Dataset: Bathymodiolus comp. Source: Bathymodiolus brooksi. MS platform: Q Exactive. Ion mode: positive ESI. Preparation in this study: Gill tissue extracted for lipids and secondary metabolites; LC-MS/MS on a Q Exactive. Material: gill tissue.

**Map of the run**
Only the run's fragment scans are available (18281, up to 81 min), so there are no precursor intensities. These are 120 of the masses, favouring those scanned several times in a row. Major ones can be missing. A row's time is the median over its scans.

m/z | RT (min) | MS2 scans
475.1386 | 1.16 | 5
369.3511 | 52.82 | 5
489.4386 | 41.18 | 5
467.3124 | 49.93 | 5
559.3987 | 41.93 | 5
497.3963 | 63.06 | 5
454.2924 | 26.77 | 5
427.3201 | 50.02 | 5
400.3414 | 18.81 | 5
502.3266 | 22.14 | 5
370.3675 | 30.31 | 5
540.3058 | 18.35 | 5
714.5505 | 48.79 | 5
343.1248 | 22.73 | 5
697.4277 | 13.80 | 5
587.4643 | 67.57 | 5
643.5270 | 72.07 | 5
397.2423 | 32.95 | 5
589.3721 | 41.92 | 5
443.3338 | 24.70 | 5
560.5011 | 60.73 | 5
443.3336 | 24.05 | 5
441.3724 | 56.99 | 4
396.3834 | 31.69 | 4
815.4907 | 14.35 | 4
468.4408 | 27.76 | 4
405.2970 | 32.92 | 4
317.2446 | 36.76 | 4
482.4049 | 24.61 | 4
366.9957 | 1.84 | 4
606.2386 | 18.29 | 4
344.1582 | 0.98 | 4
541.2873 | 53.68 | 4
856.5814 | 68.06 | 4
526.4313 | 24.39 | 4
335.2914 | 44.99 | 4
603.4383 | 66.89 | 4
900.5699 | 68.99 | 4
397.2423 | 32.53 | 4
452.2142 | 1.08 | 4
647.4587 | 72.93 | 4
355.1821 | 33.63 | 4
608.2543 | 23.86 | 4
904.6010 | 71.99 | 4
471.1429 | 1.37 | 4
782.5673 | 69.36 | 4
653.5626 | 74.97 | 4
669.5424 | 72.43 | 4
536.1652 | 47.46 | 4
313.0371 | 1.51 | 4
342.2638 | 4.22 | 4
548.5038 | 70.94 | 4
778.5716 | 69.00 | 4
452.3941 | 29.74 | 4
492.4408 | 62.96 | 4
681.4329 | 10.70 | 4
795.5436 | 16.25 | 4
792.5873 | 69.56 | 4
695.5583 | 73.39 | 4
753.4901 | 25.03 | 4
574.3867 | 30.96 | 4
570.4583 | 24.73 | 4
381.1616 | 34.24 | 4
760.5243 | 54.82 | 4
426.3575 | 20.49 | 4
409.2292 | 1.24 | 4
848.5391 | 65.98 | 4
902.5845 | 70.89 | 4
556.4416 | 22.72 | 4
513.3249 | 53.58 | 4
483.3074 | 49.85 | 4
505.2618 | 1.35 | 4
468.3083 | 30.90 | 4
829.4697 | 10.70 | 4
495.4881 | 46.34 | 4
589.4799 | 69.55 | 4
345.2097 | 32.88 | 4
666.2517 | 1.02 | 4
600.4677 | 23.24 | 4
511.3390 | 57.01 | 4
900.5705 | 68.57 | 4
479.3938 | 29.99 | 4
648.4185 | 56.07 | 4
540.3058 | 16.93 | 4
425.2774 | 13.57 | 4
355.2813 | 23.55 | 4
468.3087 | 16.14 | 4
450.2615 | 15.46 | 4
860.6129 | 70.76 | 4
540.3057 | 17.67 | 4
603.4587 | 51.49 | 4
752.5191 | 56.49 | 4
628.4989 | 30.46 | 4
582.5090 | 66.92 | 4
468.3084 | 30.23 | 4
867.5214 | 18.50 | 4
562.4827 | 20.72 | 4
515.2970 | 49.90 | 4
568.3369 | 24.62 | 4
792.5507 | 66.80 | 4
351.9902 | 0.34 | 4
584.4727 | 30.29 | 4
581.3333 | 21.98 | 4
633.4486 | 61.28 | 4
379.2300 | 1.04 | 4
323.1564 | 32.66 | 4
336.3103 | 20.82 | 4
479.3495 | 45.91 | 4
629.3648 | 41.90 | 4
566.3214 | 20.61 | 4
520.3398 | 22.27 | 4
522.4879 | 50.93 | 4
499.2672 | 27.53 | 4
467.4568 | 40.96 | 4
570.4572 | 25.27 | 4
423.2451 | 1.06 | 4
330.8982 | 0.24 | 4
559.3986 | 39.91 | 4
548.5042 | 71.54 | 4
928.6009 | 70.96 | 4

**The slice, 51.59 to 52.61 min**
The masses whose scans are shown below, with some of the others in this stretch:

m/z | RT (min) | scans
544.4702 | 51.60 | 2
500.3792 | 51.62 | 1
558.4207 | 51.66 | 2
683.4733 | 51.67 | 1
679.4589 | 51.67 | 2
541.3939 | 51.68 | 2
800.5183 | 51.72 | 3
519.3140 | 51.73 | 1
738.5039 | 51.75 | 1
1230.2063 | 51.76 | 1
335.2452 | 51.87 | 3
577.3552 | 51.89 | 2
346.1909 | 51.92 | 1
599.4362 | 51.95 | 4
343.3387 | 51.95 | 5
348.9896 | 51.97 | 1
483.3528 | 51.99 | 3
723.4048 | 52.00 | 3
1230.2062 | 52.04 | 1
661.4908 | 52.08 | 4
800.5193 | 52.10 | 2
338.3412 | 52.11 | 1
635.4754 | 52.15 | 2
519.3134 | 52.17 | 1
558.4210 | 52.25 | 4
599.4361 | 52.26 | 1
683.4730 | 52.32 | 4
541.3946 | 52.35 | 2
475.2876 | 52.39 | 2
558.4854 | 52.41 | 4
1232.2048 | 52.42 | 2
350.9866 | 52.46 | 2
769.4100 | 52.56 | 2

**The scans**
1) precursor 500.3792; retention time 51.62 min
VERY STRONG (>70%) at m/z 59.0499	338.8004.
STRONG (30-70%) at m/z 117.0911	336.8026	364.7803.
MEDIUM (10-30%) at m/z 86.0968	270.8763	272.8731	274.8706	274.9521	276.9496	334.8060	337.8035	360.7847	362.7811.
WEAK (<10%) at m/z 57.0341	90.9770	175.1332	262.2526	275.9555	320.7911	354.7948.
PPG (8), CC(O)COC(C)COC(C)COC(C)COC(C)COC(C)COC(C)COC(C)CO or a close isomer (C24H50O9, [M+NH4]+). Some main peaks are unassigned, so the spectrum may be mixed.

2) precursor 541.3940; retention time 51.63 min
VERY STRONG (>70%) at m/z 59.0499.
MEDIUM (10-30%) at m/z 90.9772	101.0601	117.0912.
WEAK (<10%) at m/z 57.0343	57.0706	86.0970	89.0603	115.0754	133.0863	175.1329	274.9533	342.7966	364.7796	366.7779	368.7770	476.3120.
Fragments: 117.0912 C6H13O2+, 101.0601 C5H9O2+, 89.0603 C4H9O2+, 59.0499 C3H7O+, 57.0343 C3H5O+. [M+H]+ of C27H56O10; best candidate, uncertain: PPG (9), CC(O)COC(C)COC(C)COC(C)COC(C)COC(C)COC(C)COC(C)COC(C)CO. Likely class: Organooxygen compounds.
Candidates for C27H56O10 [M+H]+, with the chance of each: PPG (9), CC(O)COC(C)COC(C)COC(C)COC(C)COC(C)COC(C)COC(C)COC(C)CO: 63%; other: 37%

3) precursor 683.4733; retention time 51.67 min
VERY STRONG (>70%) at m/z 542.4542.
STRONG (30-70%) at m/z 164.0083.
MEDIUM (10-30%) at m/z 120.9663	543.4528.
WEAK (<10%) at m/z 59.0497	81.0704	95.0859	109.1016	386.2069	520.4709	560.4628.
Peaks explained: 542.4542 C33H61NNaO3+, 164.0083 C2H8NNaO4P+. Likely formula C35H69N2O7P ([M+Na]+, ion C35H69N2NaO7P+).

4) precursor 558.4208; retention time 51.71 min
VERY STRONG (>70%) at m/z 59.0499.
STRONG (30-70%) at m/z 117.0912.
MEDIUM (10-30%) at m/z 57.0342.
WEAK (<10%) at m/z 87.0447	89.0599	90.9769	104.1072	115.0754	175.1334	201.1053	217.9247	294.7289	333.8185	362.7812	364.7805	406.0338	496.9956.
[M+NH4]+ of C27H56O10; best candidate, uncertain: PPG (9), CC(O)COC(C)COC(C)COC(C)COC(C)COC(C)COC(C)COC(C)COC(C)CO.
Candidates for C27H56O10 [M+NH4]+, with the chance of each: PPG (9), CC(O)COC(C)COC(C)COC(C)COC(C)COC(C)COC(C)COC(C)COC(C)CO: 58%; other: 42%

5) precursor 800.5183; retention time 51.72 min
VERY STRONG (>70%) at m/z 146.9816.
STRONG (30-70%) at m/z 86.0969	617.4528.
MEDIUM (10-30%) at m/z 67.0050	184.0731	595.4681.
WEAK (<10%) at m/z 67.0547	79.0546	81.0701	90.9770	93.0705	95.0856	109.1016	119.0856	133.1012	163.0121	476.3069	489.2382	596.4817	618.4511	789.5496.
Fragment formulas: 617.4528 C32H67NaO7P+, 146.9816 C2H5NaO4P+, 86.0969 C5H12N+. Likely formula C44H76NO8P ([M+Na]+, ion C44H76NNaO8P+). Likely class: Glycerophospholipids.

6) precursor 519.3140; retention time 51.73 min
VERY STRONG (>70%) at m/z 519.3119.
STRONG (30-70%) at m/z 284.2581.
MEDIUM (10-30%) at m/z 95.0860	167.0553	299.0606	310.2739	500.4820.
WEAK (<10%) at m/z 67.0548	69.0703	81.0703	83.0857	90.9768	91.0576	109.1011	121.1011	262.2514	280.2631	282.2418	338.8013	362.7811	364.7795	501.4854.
Reads as siloxane background ion. A better scan would help confirm this.

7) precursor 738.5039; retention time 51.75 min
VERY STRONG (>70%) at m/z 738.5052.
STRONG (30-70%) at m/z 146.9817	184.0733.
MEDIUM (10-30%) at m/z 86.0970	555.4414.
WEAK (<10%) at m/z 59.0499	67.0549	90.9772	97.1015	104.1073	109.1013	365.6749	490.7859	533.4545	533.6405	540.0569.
Assigned ions: 533.4545 C32H62NaO4+, 146.9817 C2H5NaO4P+, 86.0970 C5H12N+. Ion formula C39H74NNaO8P+; adduct and structure open. Likely class: Glycerophospholipids.

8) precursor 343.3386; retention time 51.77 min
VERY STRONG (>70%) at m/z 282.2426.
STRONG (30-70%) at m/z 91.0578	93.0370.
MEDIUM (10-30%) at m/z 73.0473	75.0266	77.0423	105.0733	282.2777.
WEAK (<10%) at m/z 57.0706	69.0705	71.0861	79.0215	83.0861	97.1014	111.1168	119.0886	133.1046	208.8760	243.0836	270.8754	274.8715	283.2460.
Small ions: 97.1014 C7H13+, 83.0861 C6H11+, 71.0861 C5H11+, 57.0706 C4H9+. No formula scored well. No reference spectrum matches.

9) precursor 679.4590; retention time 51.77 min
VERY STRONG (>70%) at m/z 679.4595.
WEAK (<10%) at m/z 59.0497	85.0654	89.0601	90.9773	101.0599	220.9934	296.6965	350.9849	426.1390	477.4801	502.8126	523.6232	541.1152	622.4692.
Tentative composition C33H68NaO12+. This ion alone may not settle the call.

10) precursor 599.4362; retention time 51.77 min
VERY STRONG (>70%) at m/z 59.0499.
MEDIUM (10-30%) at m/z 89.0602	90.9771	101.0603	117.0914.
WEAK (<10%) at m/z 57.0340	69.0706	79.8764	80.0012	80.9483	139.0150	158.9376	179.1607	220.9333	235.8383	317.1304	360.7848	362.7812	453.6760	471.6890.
Tentative composition C30H63O11+. This ion alone may not settle the call.

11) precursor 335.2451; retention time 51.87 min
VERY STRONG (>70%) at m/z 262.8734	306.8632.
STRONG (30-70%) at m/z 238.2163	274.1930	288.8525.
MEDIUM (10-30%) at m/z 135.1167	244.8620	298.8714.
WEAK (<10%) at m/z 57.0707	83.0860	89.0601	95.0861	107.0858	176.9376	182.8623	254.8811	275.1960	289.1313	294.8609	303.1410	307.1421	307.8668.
Small ions: 135.1167 C10H15+, 107.0858 C8H11+, 95.0861 C7H11+, 89.0601 C4H9O2+. No formula scored well. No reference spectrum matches.

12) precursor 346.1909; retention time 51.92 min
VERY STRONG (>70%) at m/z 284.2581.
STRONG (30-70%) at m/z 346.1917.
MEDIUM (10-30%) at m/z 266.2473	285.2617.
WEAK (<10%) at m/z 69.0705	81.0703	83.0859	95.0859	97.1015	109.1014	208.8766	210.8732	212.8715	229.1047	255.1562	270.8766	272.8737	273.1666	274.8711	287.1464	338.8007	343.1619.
Small ions: 95.0859 C7H11+, 81.0703 C6H9+. No formula scored well. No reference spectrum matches.

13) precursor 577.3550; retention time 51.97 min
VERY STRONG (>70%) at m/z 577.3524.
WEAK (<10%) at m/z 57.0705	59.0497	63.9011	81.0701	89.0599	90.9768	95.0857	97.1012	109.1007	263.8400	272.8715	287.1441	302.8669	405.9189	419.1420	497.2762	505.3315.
Small ions: 97.1012 C7H13+, 95.0857 C7H11+, 89.0599 C4H9O2+, 81.0701 C6H9+, 59.0497 C3H7O+. No formula scored well. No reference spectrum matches.

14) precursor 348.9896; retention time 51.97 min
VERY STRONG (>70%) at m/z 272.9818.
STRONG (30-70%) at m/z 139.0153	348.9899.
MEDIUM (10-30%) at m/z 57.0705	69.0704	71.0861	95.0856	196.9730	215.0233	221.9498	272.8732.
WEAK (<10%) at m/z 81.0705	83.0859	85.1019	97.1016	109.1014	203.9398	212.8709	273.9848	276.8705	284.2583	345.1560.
Ion formula C9H18Cl3NaO4P+; adduct and structure open.

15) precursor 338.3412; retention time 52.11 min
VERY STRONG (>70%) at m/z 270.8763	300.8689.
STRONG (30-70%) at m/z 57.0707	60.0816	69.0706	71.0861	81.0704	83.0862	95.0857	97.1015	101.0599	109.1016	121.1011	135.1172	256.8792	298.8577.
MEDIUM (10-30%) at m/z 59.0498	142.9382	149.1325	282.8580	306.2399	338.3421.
Ion formula C22H44NO+; adduct and structure open.

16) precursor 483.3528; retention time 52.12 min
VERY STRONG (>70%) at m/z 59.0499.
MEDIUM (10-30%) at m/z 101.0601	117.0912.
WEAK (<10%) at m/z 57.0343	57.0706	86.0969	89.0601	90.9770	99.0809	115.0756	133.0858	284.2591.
Likely PPG (8), CC(O)COC(C)COC(C)COC(C)COC(C)COC(C)COC(C)COC(C)CO or a close isomer (C24H50O9, [M+H]+).
Candidates for C24H50O9 [M+H]+, with the chance of each: PPG (8), CC(O)COC(C)COC(C)COC(C)COC(C)COC(C)COC(C)COC(C)CO: 12%; CC(O)COC(C)COC(C)COC(C)COCC(C)OCC(C)OCC(C)OCC(C)O: 8%; other: 80%

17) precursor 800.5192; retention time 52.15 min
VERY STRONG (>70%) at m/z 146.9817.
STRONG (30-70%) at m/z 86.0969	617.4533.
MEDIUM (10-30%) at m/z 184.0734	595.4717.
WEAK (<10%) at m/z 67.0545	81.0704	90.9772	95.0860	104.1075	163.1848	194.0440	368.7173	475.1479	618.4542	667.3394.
Likely formula C44H76NO8P ([M+Na]+, ion C44H76NNaO8P+).

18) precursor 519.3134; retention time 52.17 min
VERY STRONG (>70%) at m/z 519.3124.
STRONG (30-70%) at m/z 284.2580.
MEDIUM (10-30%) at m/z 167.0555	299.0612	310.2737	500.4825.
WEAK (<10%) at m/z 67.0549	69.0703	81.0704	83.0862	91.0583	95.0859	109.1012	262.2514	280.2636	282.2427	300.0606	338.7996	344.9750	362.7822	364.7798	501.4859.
Reads as siloxane background ion. A better scan would help confirm this.

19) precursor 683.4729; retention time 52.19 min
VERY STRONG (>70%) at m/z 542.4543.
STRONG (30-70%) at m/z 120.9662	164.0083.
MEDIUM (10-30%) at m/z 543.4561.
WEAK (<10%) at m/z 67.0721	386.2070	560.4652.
Assigned ions: 560.4652 C33H63NNaO4+, 542.4543 C33H61NNaO3+, 164.0083 C2H8NNaO4P+. Likely formula C35H69N2O7P ([M+Na]+, ion C35H69N2NaO7P+).

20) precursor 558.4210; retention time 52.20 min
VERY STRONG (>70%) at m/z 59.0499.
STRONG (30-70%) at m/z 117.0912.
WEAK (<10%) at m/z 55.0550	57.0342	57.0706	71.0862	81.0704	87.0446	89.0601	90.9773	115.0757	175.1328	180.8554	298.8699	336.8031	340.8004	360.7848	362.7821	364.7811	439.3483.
[M+NH4]+ of C27H56O10; best candidate, uncertain: PPG (9), CC(O)COC(C)COC(C)COC(C)COC(C)COC(C)COC(C)COC(C)COC(C)CO. Likely class: Organooxygen compounds.
Candidates for C27H56O10 [M+NH4]+, with the chance of each: PPG (9), CC(O)COC(C)COC(C)COC(C)COC(C)COC(C)COC(C)COC(C)COC(C)CO: 57%; other: 43%

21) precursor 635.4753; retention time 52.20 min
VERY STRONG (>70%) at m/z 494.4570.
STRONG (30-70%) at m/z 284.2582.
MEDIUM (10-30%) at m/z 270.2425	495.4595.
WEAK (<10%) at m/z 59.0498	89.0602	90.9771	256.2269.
Precursor loses C2H8NO4P to 494.4570. Fragment formulas: 494.4570 C31H60NO3+, 256.2269 C15H30NO2+. Probably PE-Cer 31:1;O3, C33H67N2O7P, as [M+H]+.

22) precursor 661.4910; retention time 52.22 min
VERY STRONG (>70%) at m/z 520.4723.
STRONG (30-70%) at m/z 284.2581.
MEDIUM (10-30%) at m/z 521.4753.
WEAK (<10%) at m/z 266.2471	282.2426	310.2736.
Precursor loses C2H8NO4P to 520.4723. Likely formula C35H69N2O7P ([M+H]+, ion C35H70N2O7P+).

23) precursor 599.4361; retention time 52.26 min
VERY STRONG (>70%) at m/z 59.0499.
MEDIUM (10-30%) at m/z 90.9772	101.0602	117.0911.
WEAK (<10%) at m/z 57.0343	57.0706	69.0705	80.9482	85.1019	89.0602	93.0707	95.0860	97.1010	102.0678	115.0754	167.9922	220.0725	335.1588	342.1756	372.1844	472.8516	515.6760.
Fragment formulas: 117.0911 C6H13O2+, 101.0602 C5H9O2+, 59.0499 C3H7O+. Tentatively CC(O)COC(C)COC(C)COC(C)COC(C)COCC(C)OCC(C)OCC(C)OCC(C)OCC(C)O or a related isomer (C30H62O11, [M+H]+). Likely class: Organooxygen compounds.

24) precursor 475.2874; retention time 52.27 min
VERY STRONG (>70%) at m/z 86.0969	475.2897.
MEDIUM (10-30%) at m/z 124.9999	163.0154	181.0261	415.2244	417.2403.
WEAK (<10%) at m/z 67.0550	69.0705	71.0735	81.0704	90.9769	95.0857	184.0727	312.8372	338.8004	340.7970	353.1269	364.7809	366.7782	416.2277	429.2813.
Small ions: 95.0857 C7H11+, 86.0969 C5H12N+, 81.0704 C6H9+. No formula scored well. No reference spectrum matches.

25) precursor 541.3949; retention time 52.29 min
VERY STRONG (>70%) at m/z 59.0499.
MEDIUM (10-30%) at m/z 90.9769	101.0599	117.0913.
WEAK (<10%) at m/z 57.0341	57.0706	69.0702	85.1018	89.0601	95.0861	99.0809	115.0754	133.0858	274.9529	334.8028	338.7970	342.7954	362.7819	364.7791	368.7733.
[M+H]+ of C27H56O10; best candidate, uncertain: PPG (9), CC(O)COC(C)COC(C)COC(C)COC(C)COC(C)COC(C)COC(C)COC(C)CO. Likely class: Organooxygen compounds.
Candidates for C27H56O10 [M+H]+, with the chance of each: PPG (9), CC(O)COC(C)COC(C)COC(C)COC(C)COC(C)COC(C)COC(C)COC(C)CO: 62%; other: 38%

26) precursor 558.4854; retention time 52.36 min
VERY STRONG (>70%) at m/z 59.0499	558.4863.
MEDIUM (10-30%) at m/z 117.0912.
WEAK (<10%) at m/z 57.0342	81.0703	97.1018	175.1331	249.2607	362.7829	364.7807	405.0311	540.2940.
Tentative composition C34H65NNaO3+. This ion alone may not settle the call.

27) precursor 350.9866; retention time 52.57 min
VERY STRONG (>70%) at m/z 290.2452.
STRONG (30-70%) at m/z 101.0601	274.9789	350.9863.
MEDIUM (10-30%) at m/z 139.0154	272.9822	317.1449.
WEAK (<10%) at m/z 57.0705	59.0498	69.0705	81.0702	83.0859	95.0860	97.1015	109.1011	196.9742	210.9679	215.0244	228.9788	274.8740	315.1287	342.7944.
Tentative composition C9H18Cl3NaO4P+. The selected precursor is its M+2 isotope peak.

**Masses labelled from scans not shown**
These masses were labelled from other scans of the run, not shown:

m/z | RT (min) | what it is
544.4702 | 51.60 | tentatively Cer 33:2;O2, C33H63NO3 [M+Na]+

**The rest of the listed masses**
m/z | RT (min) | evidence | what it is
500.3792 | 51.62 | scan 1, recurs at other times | likely PPG (8) or an isomer, C24H50O9 [M+NH4]+ (the spectrum may be mixed), usually a lab contaminant (perhaps background, or a peak's tail)
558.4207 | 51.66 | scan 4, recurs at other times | tentatively PPG (9), C27H56O10 [M+NH4]+, usually a lab contaminant (perhaps background, or a peak's tail)
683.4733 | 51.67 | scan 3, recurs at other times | probably C35H69N2O7P [M+Na]+ (perhaps background, or a peak's tail)
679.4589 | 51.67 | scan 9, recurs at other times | tentatively C33H68NaO12+ (perhaps background, or a peak's tail)
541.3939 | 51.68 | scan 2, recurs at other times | tentatively PPG (9), C27H56O10 [M+H]+, usually a lab contaminant (perhaps background, or a peak's tail)
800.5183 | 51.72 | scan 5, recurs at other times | probably C44H76NO8P [M+Na]+ (perhaps background, or a peak's tail)
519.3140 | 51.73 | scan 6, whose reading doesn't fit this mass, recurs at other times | unlabelled (perhaps background, or a peak's tail)
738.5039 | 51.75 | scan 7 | C39H74NNaO8P+
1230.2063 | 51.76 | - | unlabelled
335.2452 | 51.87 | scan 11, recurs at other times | unlabelled (perhaps background, or a peak's tail)
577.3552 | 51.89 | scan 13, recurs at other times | unlabelled (perhaps background, or a peak's tail)
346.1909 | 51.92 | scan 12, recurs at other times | unlabelled (perhaps background, or a peak's tail)
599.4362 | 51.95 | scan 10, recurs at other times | tentatively C30H63O11+ (perhaps background, or a peak's tail)
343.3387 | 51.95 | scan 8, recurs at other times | unlabelled (perhaps background, or a peak's tail)
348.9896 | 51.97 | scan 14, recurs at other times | probably C9H18Cl3NaO4P+ (perhaps background, or a peak's tail)
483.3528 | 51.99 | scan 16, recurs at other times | likely PPG (8) or an isomer, C24H50O9 [M+H]+, usually a lab contaminant (perhaps background, or a peak's tail)
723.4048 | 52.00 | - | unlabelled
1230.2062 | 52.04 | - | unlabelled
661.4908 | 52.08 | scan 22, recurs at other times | probably C35H69N2O7P [M+H]+ (perhaps background, or a peak's tail)
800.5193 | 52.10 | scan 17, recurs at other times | probably C44H76NO8P [M+Na]+ (perhaps background, or a peak's tail)
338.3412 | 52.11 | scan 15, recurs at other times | C22H44NO+ (perhaps background, or a peak's tail)
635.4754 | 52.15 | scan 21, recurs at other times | likely PE-Cer 31:1;O3, C33H67N2O7P [M+H]+ (perhaps background, or a peak's tail)
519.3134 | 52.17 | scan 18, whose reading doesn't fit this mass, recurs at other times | unlabelled (perhaps background, or a peak's tail)
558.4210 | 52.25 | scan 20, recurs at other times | tentatively PPG (9), C27H56O10 [M+NH4]+, usually a lab contaminant (perhaps background, or a peak's tail)
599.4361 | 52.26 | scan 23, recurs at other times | tentatively CC(O)COC(C)COC(C)COC(C)COC(C)COCC(C)OCC(C)OCC(C)OCC(C)OCC(C)O or an isomer, C30H62O11 [M+H]+, usually a lab contaminant (perhaps background, or a peak's tail)
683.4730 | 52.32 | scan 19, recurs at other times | probably C35H69N2O7P [M+Na]+ (perhaps background, or a peak's tail)
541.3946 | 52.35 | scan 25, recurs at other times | tentatively PPG (9), C27H56O10 [M+H]+, usually a lab contaminant (perhaps background, or a peak's tail)
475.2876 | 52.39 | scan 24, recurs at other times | unlabelled (perhaps background, or a peak's tail)
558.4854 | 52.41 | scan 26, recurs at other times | tentatively C34H65NNaO3+ (perhaps background, or a peak's tail)
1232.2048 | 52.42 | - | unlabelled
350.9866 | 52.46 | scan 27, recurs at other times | perhaps an isotope peak of C9H18Cl3NaO4P+ (perhaps background, or a peak's tail)
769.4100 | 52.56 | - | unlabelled